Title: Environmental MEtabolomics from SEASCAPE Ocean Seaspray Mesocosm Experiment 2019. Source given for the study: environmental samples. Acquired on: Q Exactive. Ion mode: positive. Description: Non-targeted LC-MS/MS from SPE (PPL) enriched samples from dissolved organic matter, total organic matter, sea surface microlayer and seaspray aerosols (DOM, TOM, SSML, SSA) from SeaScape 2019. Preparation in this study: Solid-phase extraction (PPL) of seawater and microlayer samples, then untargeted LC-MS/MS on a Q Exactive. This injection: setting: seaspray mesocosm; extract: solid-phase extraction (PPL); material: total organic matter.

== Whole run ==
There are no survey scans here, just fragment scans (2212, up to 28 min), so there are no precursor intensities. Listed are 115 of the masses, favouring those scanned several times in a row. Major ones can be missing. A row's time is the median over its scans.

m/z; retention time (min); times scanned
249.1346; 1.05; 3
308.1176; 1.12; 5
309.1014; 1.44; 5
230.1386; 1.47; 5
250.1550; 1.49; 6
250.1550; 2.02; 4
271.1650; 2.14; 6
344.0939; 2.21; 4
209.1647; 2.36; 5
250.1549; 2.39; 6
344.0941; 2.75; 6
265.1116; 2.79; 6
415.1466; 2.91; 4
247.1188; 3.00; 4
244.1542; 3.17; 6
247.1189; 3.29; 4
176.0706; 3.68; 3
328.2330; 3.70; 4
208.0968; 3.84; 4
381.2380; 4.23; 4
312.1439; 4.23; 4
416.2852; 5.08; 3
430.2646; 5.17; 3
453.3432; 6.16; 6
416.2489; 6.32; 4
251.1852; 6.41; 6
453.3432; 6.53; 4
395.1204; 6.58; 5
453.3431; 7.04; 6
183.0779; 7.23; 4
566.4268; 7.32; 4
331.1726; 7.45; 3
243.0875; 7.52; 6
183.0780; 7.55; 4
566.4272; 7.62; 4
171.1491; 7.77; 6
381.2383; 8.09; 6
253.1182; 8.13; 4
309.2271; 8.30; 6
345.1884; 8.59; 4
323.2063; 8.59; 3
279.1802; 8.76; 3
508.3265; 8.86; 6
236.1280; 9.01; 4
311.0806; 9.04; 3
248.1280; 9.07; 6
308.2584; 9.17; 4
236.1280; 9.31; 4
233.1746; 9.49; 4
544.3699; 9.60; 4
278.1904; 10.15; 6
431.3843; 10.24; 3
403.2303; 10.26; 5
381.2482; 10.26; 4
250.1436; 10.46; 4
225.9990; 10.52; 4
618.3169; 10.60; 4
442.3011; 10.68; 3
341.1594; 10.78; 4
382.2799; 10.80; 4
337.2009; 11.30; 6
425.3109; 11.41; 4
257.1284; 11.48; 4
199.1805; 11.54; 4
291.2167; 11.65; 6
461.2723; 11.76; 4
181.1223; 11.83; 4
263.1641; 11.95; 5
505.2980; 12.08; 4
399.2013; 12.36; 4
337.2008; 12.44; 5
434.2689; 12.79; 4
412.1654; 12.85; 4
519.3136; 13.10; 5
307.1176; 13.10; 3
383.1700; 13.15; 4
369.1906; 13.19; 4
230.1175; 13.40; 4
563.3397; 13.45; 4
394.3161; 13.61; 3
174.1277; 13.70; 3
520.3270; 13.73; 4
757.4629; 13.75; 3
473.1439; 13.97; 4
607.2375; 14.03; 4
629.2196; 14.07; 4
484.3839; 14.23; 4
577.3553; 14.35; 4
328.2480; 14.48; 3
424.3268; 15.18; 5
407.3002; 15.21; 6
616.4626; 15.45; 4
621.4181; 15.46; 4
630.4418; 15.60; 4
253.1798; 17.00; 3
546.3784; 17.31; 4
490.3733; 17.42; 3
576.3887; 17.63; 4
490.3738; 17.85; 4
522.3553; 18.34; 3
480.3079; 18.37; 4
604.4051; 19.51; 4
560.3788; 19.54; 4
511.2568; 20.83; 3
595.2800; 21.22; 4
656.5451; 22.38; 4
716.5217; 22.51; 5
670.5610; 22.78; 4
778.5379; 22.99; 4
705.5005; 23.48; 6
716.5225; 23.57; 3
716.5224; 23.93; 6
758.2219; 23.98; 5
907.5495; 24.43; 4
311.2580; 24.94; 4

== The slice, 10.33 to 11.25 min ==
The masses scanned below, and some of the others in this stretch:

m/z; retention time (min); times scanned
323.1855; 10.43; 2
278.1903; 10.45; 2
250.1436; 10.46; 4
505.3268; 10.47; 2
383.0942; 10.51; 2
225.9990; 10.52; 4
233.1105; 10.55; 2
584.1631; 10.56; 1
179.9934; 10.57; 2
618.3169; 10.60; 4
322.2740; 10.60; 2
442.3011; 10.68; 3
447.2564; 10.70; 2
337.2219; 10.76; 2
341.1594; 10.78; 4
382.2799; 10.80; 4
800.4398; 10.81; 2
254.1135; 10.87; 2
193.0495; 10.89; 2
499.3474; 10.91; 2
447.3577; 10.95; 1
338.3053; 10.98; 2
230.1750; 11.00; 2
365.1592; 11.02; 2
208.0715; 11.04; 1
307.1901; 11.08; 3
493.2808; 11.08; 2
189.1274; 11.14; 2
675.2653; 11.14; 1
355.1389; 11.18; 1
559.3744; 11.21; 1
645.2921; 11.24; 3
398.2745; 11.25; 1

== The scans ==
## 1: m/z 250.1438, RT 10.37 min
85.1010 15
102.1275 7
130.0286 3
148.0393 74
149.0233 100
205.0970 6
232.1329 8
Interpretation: Ion formula C14H20NO3+; adduct and structure open. Estimated probability 1.00. Likely class: Benzene and substituted derivatives.
Fragment ions:
  85.1010: C6H13+ loss of C8H7NO3
  102.1275: C6H16N+ loss of C8H4O3
  148.0393: C8H6NO2+ loss of C6H14O
  149.0233: C8H5O3+ loss of C6H15N
  232.1329: C14H18NO2+ loss of H2O

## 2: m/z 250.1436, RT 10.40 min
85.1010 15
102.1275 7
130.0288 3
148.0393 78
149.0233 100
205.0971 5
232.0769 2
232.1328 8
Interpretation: Ion formula C14H20NO3+; adduct and structure open. Estimated probability 1.00. Likely class: Benzene and substituted derivatives.
Fragment ions:
  85.1010: C6H13+ loss of C8H7NO3
  102.1275: C6H16N+ loss of C8H4O3
  148.0393: C8H6NO2+ loss of C6H14O
  149.0233: C8H5O3+ loss of C6H15N
  232.1328: C14H18NO2+ loss of H2O

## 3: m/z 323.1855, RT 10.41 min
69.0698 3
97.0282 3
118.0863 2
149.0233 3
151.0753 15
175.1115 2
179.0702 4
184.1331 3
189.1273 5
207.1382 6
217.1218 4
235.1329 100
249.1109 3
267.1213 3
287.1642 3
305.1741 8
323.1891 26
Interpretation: Ion formula C18H27O5+; adduct and structure open. Estimated probability 1.00.
Fragment ions:
  151.0753: C9H11O2+ loss of C9H16O3
  189.1273: C13H17O+ loss of C5H10O4
  207.1382: C13H19O2+ loss of C5H8O3
  217.1218: C14H17O2+ loss of C4H10O3
  235.1329: C14H19O3+ loss of C4H8O2
  305.1741: C18H25O4+ loss of H2O

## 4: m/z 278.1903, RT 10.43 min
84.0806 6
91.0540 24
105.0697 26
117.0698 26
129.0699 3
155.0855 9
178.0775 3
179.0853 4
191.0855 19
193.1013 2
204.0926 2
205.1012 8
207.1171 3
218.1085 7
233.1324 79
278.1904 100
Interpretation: Amitriptyline, C20H23N, [M+H]+, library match (level 2). SMILES CN(C)CCC=C1c2ccccc2CCc2ccccc21. (Benzenoids / Dibenzocycloheptenes).
Fragment ions:
  84.0806: C5H10N+ loss of C15H14
  91.0540: C7H7+ benzyl/tropylium
  105.0697: C8H9+ loss of C12H15N
  117.0698: C9H9+ loss of C11H15N
  129.0699: C10H9+ loss of C10H15N
  155.0855: C12H11+ loss of C8H13N
  179.0853: C14H11+ loss of C6H13N
  191.0855: C15H11+ loss of C5H13N
  193.1013: C15H13+ loss of C5H11N
  205.1012: C16H13+ (*C=C1c2ccccc2CCc2ccccc21)
  207.1171: C16H15+ (*C=C1c2ccccc2CCc2ccccc21)
  233.1324: C18H17+ loss of C2H7N
  278.1904: C20H24N+ (precursor)

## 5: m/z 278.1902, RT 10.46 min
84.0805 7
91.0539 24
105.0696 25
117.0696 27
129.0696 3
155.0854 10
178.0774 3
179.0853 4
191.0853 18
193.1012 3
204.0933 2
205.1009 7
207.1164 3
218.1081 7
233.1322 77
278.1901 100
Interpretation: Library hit: Amitriptyline; C20H23N; [M+H]+; CN(C)CCC=C1c2ccccc2CCc2ccccc21. Class: Benzenoids > Dibenzocycloheptenes.
Fragment ions:
  84.0805: C5H10N+ loss of C15H14
  91.0539: C7H7+ benzyl/tropylium
  105.0696: C8H9+ loss of C12H15N
  117.0696: C9H9+ loss of C11H15N
  129.0696: C10H9+ loss of C10H15N
  155.0854: C12H11+ loss of C8H13N
  179.0853: C14H11+ loss of C6H13N
  191.0853: C15H11+ loss of C5H13N
  193.1012: C15H13+ loss of C5H11N
  205.1009: C16H13+ (*C=C1c2ccccc2CCc2ccccc21)
  207.1164: C16H15+ (*C=C1c2ccccc2CCc2ccccc21)
  233.1322: C18H17+ loss of C2H7N
  278.1901: C20H24N+ (precursor)

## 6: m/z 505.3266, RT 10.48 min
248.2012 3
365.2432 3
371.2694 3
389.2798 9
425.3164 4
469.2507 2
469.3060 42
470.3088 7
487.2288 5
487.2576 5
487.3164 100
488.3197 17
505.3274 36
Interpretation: C28H45N2O6+; most likely C28H44N2O6 as [M+H]+. No structure assigned. Estimated probability 0.91.
Fragment ions:
  389.2798: C23H37N2O3+ loss of C5H8O3
  469.3060: C28H41N2O4+ loss of 2 H2O
  487.3164: C28H43N2O5+ loss of H2O
  505.3274: C28H45N2O6+ (precursor)

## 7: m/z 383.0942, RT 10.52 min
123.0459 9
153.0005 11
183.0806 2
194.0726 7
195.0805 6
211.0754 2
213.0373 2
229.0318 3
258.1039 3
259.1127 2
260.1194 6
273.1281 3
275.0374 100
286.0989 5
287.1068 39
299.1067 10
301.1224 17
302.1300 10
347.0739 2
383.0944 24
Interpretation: Ion formula C21H19O5S+; adduct and structure open. Estimated probability 0.96. Likely class: Benzene and substituted derivatives.
Fragment ions:
  153.0005: C7H5O2S+
  195.0805: C14H11O+ loss of C7H8O4S
  275.0374: C14H11O4S+ loss of C7H8O
  287.1068: C20H15O2+ loss of CH4O3S
  299.1067: C21H15O2+
  301.1224: C21H17O2+ loss of H2O3S
  383.0944: C21H19O5S+ (precursor)

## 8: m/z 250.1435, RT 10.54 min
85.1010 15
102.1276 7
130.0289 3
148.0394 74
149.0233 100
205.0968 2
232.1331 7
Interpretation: Ion formula C14H20NO3+; adduct and structure open. Estimated probability 1.00. Likely class: Benzene and substituted derivatives.
Fragment ions:
  85.1010: C6H13+ loss of C8H7NO3
  102.1276: C6H16N+ loss of C8H4O3
  148.0394: C8H6NO2+ loss of C6H14O
  149.0233: C8H5O3+ loss of C6H15N
  232.1331: C14H18NO2+ loss of H2O

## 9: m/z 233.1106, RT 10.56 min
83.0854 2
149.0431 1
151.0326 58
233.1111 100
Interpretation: C13H17N2S+; most likely C13H16N2S as [M+H]+. No structure assigned. Estimated probability 0.96.
Possible structures for C13H16N2S [M+H]+ (probability):
  N-Cyclohexyl-1,3-benzothiazol-2-amine, c1ccc2sc(NC3CCCCC3)nc2c1 (0.33)
  other (0.67)
Fragment ions:
  151.0326: C7H7N2S+ loss of C6H10
  233.1111: C13H17N2S+ (precursor)

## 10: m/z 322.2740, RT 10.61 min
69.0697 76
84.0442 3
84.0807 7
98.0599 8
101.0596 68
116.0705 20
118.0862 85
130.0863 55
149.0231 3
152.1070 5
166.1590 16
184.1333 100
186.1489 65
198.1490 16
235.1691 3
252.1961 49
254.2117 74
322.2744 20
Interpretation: C20H36NO2+; most likely C20H35NO2 as [M+H]+. No structure assigned. Estimated probability 0.88.
Fragment ions:
  69.0697: C5H9+
  84.0807: C5H10N+
  98.0599: C5H8NO+
  101.0596: C5H9O2+
  116.0705: C5H10NO2+
  118.0862: C5H12NO2+
  130.0863: C6H12NO2+ loss of C14H24
  152.1070: C9H14NO+ loss of C11H22O
  166.1590: C11H20N+ loss of C9H16O2
  184.1333: C10H18NO2+ loss of C10H18
  186.1489: C10H20NO2+ loss of C10H16
  198.1490: C11H20NO2+ loss of C9H16
  252.1961: C15H26NO2+ loss of C5H10
  254.2117: C15H28NO2+ loss of C5H8
  322.2744: C20H36NO2+ (precursor)

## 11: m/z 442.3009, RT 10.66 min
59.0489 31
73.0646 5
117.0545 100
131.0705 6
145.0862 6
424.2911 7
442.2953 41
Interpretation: Ion formula probably C20H44NO9+. Estimated probability 0.78.
Fragment ions:
  59.0489: C3H7O+
  73.0646: C4H9O+
  117.0545: C5H9O3+
  131.0705: C6H11O3+
  145.0862: C7H13O3+
  424.2911: C20H42NO8+ loss of H2O

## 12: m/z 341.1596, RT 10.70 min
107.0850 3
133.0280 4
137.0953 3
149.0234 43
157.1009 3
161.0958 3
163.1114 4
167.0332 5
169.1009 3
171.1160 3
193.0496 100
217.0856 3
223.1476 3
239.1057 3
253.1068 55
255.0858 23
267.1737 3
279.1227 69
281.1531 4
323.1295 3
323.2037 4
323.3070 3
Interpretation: C17H25O7+; most likely C17H24O7 as [M+H]+. No structure assigned. Estimated probability 0.94. Likely class: Benzene and substituted derivatives.
Fragment ions:
  133.0280: C8H5O2+
  149.0234: C8H5O3+ loss of C9H20O4
  167.0332: C8H7O4+ loss of C9H18O3
  193.0496: C10H9O4+ loss of C7H16O3
  253.1068: C13H17O5+ loss of C4H8O2
  255.0858: C12H15O6+ loss of C5H10O
  279.1227: C15H19O5+ loss of C2H6O2

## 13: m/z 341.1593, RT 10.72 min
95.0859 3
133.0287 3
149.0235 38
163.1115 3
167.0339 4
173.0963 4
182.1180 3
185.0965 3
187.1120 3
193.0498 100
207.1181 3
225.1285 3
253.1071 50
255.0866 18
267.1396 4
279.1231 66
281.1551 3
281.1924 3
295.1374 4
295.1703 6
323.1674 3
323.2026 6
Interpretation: C17H25O7+; most likely C17H24O7 as [M+H]+. No structure assigned. Estimated probability 0.94. Likely class: Benzene and substituted derivatives.
Fragment ions:
  149.0235: C8H5O3+ loss of C9H20O4
  167.0339: C8H7O4+ loss of C9H18O3
  173.0963: C12H13O+ loss of C5H12O6
  193.0498: C10H9O4+ loss of C7H16O3
  253.1071: C13H17O5+ loss of C4H8O2
  255.0866: C12H15O6+ loss of C5H10O
  279.1231: C15H19O5+ loss of C2H6O2

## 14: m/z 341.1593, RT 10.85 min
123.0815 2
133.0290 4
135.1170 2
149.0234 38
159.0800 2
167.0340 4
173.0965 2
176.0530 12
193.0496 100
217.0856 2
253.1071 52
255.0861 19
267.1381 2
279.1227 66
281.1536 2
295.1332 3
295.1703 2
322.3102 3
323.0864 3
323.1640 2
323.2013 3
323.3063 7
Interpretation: C17H25O7+; most likely C17H24O7 as [M+H]+. No structure assigned. Estimated probability 0.94. Likely class: Benzene and substituted derivatives.
Fragment ions:
  149.0234: C8H5O3+ loss of C9H20O4
  193.0496: C10H9O4+ loss of C7H16O3
  253.1071: C13H17O5+ loss of C4H8O2
  255.0861: C12H15O6+ loss of C5H10O
  279.1227: C15H19O5+ loss of C2H6O2

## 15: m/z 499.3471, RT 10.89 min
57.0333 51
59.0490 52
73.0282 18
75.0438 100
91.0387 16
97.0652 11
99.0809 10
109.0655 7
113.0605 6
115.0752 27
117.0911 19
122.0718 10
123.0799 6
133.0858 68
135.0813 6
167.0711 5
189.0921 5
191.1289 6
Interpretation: Ion formula C24H51O10+; adduct and structure open. Estimated probability 0.97.
Fragment ions:
  57.0333: C3H5O+
  59.0490: C3H7O+
  73.0282: C3H5O2+
  75.0438: C3H7O2+
  91.0387: C3H7O3+
  97.0652: C6H9O+
  99.0809: C6H11O+
  109.0655: C7H9O+
  113.0605: C6H9O2+
  115.0752: C6H11O2+
  117.0911: C6H13O2+
  123.0799: C8H11O+
  133.0858: C6H13O3+
  135.0813: C9H11O+
  167.0711: C9H11O3+

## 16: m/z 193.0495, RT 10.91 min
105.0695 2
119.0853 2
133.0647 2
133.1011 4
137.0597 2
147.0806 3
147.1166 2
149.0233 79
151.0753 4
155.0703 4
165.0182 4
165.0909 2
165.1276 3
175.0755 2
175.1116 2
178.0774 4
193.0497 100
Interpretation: Ion formula C10H9O4+; adduct and structure open. May be an in-source fragment. Estimated probability 0.98.
Fragment ions:
  149.0233: C8H5O3+ loss of C2H4O
  165.0182: C8H5O4+ loss of C2H4
  193.0497: C10H9O4+ (precursor)

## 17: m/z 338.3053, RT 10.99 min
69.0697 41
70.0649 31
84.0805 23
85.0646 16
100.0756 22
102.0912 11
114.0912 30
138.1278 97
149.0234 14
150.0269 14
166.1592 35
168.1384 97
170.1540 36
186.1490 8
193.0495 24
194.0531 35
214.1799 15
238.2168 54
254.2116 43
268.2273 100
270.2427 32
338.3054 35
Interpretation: Ion formula C21H40NO2+; adduct and structure open. Estimated probability 0.92.
Fragment ions:
  69.0697: C5H9+
  70.0649: C4H8N+
  84.0805: C5H10N+
  85.0646: C5H9O+
  100.0756: C5H10NO+
  102.0912: C5H12NO+
  114.0912: C6H12NO+
  138.1278: C9H16N+
  166.1592: C11H20N+ loss of C10H20O2
  168.1384: C10H18NO+ loss of C11H22O
  170.1540: C10H20NO+ loss of C11H20O
  186.1490: C10H20NO2+ loss of C11H20
  214.1799: C12H24NO2+ loss of C9H16
  238.2168: C15H28NO+ loss of C6H12O
  254.2116: C15H28NO2+ loss of C6H12
  268.2273: C16H30NO2+ loss of C5H10
  270.2427: C16H32NO2+ loss of C5H8
  338.3054: C21H40NO2+ (precursor)

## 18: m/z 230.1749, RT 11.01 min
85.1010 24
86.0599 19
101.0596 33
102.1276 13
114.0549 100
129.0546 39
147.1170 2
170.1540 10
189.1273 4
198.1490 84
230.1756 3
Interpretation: C12H24NO3+; most likely C12H23NO3 as [M+H]+. No structure assigned. Estimated probability 0.99. Likely class: Fatty Acyls.
Fragment ions:
  85.1010: C6H13+ loss of C6H11NO3
  86.0599: C4H8NO+ loss of C8H16O2
  101.0596: C5H9O2+ loss of C7H15NO
  102.1276: C6H16N+ loss of C6H8O3
  114.0549: C5H8NO2+ loss of C7H16O
  129.0546: C6H9O3+ loss of C6H15N
  170.1540: C10H20NO+ loss of C2H4O2
  198.1490: C11H20NO2+ loss of CH4O
  230.1756: C12H24NO3+ (precursor)

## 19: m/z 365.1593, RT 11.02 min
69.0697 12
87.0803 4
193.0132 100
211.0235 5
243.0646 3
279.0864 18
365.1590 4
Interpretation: Ion formula probably C19H25O7+. Estimated probability 0.83.
Fragment ions:
  69.0697: C5H9+
  193.0132: C9H5O5+ loss of C10H20O2
  211.0235: C9H7O6+ loss of C10H18O
  279.0864: C14H15O6+ loss of C5H10O
  365.1590: C19H25O7+ (precursor)

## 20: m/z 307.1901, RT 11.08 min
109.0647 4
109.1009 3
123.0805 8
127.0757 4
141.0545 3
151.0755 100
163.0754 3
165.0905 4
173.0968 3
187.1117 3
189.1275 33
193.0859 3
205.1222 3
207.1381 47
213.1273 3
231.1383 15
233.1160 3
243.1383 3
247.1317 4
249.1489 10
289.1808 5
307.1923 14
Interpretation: Ion formula C18H27O4+; adduct and structure open. Estimated probability 0.98.
Fragment ions:
  109.0647: C7H9O+ loss of C11H18O3
  123.0805: C8H11O+ loss of C10H16O3
  151.0755: C9H11O2+ loss of C9H16O2
  189.1275: C13H17O+ loss of C5H10O3
  207.1381: C13H19O2+ loss of C5H8O2
  231.1383: C15H19O2+ loss of C3H8O2
  249.1489: C15H21O3+ loss of C3H6O
  307.1923: C18H27O4+ (precursor)

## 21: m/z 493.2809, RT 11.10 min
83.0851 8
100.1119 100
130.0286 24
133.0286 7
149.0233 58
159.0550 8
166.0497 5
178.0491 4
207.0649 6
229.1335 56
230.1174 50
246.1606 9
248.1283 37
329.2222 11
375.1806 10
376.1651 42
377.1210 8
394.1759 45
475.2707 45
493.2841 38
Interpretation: Ion formula C28H37N4O4+; adduct and structure open. Estimated probability 0.96. Likely class: Benzene and substituted derivatives.
Fragment ions:
  83.0851: C6H11+
  100.1119: C6H14N+
  133.0286: C8H5O2+
  149.0233: C8H5O3+
  159.0550: C9H7N2O+
  166.0497: C8H8NO3+
  178.0491: C9H8NO3+
  207.0649: C11H11O4+
  229.1335: C14H17N2O+
  230.1174: C14H16NO2+
  246.1606: C14H20N3O+
  248.1283: C14H18NO3+
  329.2222: C20H29N2O2+ loss of C8H8N2O2
  375.1806: C22H23N4O2+ loss of C6H14O2
  376.1651: C22H22N3O3+ loss of C6H15NO
  394.1759: C22H24N3O4+ loss of C6H13N
  475.2707: C28H35N4O3+ loss of H2O
  493.2841: C28H37N4O4+ (precursor)

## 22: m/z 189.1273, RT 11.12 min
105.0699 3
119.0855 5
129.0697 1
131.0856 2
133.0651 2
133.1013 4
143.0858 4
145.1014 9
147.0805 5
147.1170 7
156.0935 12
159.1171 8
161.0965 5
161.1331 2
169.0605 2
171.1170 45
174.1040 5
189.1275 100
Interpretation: Ion formula C13H17O+; adduct and structure open. Estimated probability 1.00.
Fragment ions:
  105.0699: C8H9+ loss of C5H8O
  119.0855: C9H11+ loss of C4H6O
  133.0651: C9H9O+ loss of C4H8
  133.1013: C10H13+ loss of C3H4O
  143.0858: C11H11+ loss of C2H6O
  145.1014: C11H13+ loss of C2H4O
  147.0805: C10H11O+ loss of C3H6
  147.1170: C11H15+ loss of C2H2O
  156.0935: C12H12+•
  159.1171: C12H15+ loss of CH2O
  161.0965: C11H13O+ loss of C2H4
  161.1331: C12H17+ loss of CO
  171.1170: C13H15+ loss of H2O
  174.1040: C12H14O+•
  189.1275: C13H17O+ (precursor)

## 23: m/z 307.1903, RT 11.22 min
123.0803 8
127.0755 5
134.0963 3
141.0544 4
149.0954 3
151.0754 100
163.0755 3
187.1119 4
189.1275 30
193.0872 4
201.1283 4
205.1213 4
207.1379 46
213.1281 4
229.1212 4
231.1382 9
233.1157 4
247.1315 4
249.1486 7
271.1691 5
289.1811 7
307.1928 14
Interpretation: Ion formula C18H27O4+; adduct and structure open. Estimated probability 1.00.
Fragment ions:
  123.0803: C8H11O+ loss of C10H16O3
  127.0755: C7H11O2+ loss of C11H16O2
  151.0754: C9H11O2+ loss of C9H16O2
  187.1119: C13H15O+ loss of C5H12O3
  189.1275: C13H17O+ loss of C5H10O3
  205.1213: C13H17O2+ loss of C5H10O2
  207.1379: C13H19O2+ loss of C5H8O2
  231.1382: C15H19O2+ loss of C3H8O2
  249.1486: C15H21O3+ loss of C3H6O
  271.1691: C18H23O2+ loss of 2 H2O
  307.1928: C18H27O4+ (precursor)

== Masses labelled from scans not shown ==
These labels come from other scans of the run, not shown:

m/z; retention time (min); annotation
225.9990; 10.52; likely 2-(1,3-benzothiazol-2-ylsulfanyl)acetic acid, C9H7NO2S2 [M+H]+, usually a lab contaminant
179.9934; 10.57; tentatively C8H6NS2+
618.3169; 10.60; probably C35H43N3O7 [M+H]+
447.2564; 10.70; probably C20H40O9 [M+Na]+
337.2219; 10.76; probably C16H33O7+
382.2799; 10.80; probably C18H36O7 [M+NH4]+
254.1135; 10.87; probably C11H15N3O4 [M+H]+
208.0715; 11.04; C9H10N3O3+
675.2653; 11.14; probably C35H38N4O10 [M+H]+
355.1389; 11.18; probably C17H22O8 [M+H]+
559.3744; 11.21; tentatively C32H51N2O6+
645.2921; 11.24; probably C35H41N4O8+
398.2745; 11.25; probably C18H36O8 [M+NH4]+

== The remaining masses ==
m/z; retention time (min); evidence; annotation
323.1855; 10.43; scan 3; C18H27O5+
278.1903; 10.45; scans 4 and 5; putatively Amitriptyline, C20H23N [M+H]+
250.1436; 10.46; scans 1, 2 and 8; C14H20NO3+
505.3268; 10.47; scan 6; probably C28H44N2O6 [M+H]+
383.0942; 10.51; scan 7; C21H19O5S+
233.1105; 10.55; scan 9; probably C13H16N2S [M+H]+
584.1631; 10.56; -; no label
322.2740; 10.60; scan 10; probably C20H35NO2 [M+H]+
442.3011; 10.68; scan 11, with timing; probably [M+NH4]+ of the molecule that gives 447.2564 (C20H40O9)
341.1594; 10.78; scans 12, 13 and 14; probably C17H24O7 [M+H]+
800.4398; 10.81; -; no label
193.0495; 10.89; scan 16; C10H9O4+
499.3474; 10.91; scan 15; C24H51O10+
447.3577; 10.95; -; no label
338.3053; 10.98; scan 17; C21H40NO2+
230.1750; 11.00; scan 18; probably C12H23NO3 [M+H]+
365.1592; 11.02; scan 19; tentatively C19H25O7+
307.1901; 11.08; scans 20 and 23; C18H27O4+
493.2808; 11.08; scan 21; C28H37N4O4+
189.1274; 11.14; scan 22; C13H17O+

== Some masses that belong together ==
- At 10.70 min, 2 masses probably come from one molecule, C20H40O9: 447.2564 [M+Na]+ and 442.3011 [M+NH4]+.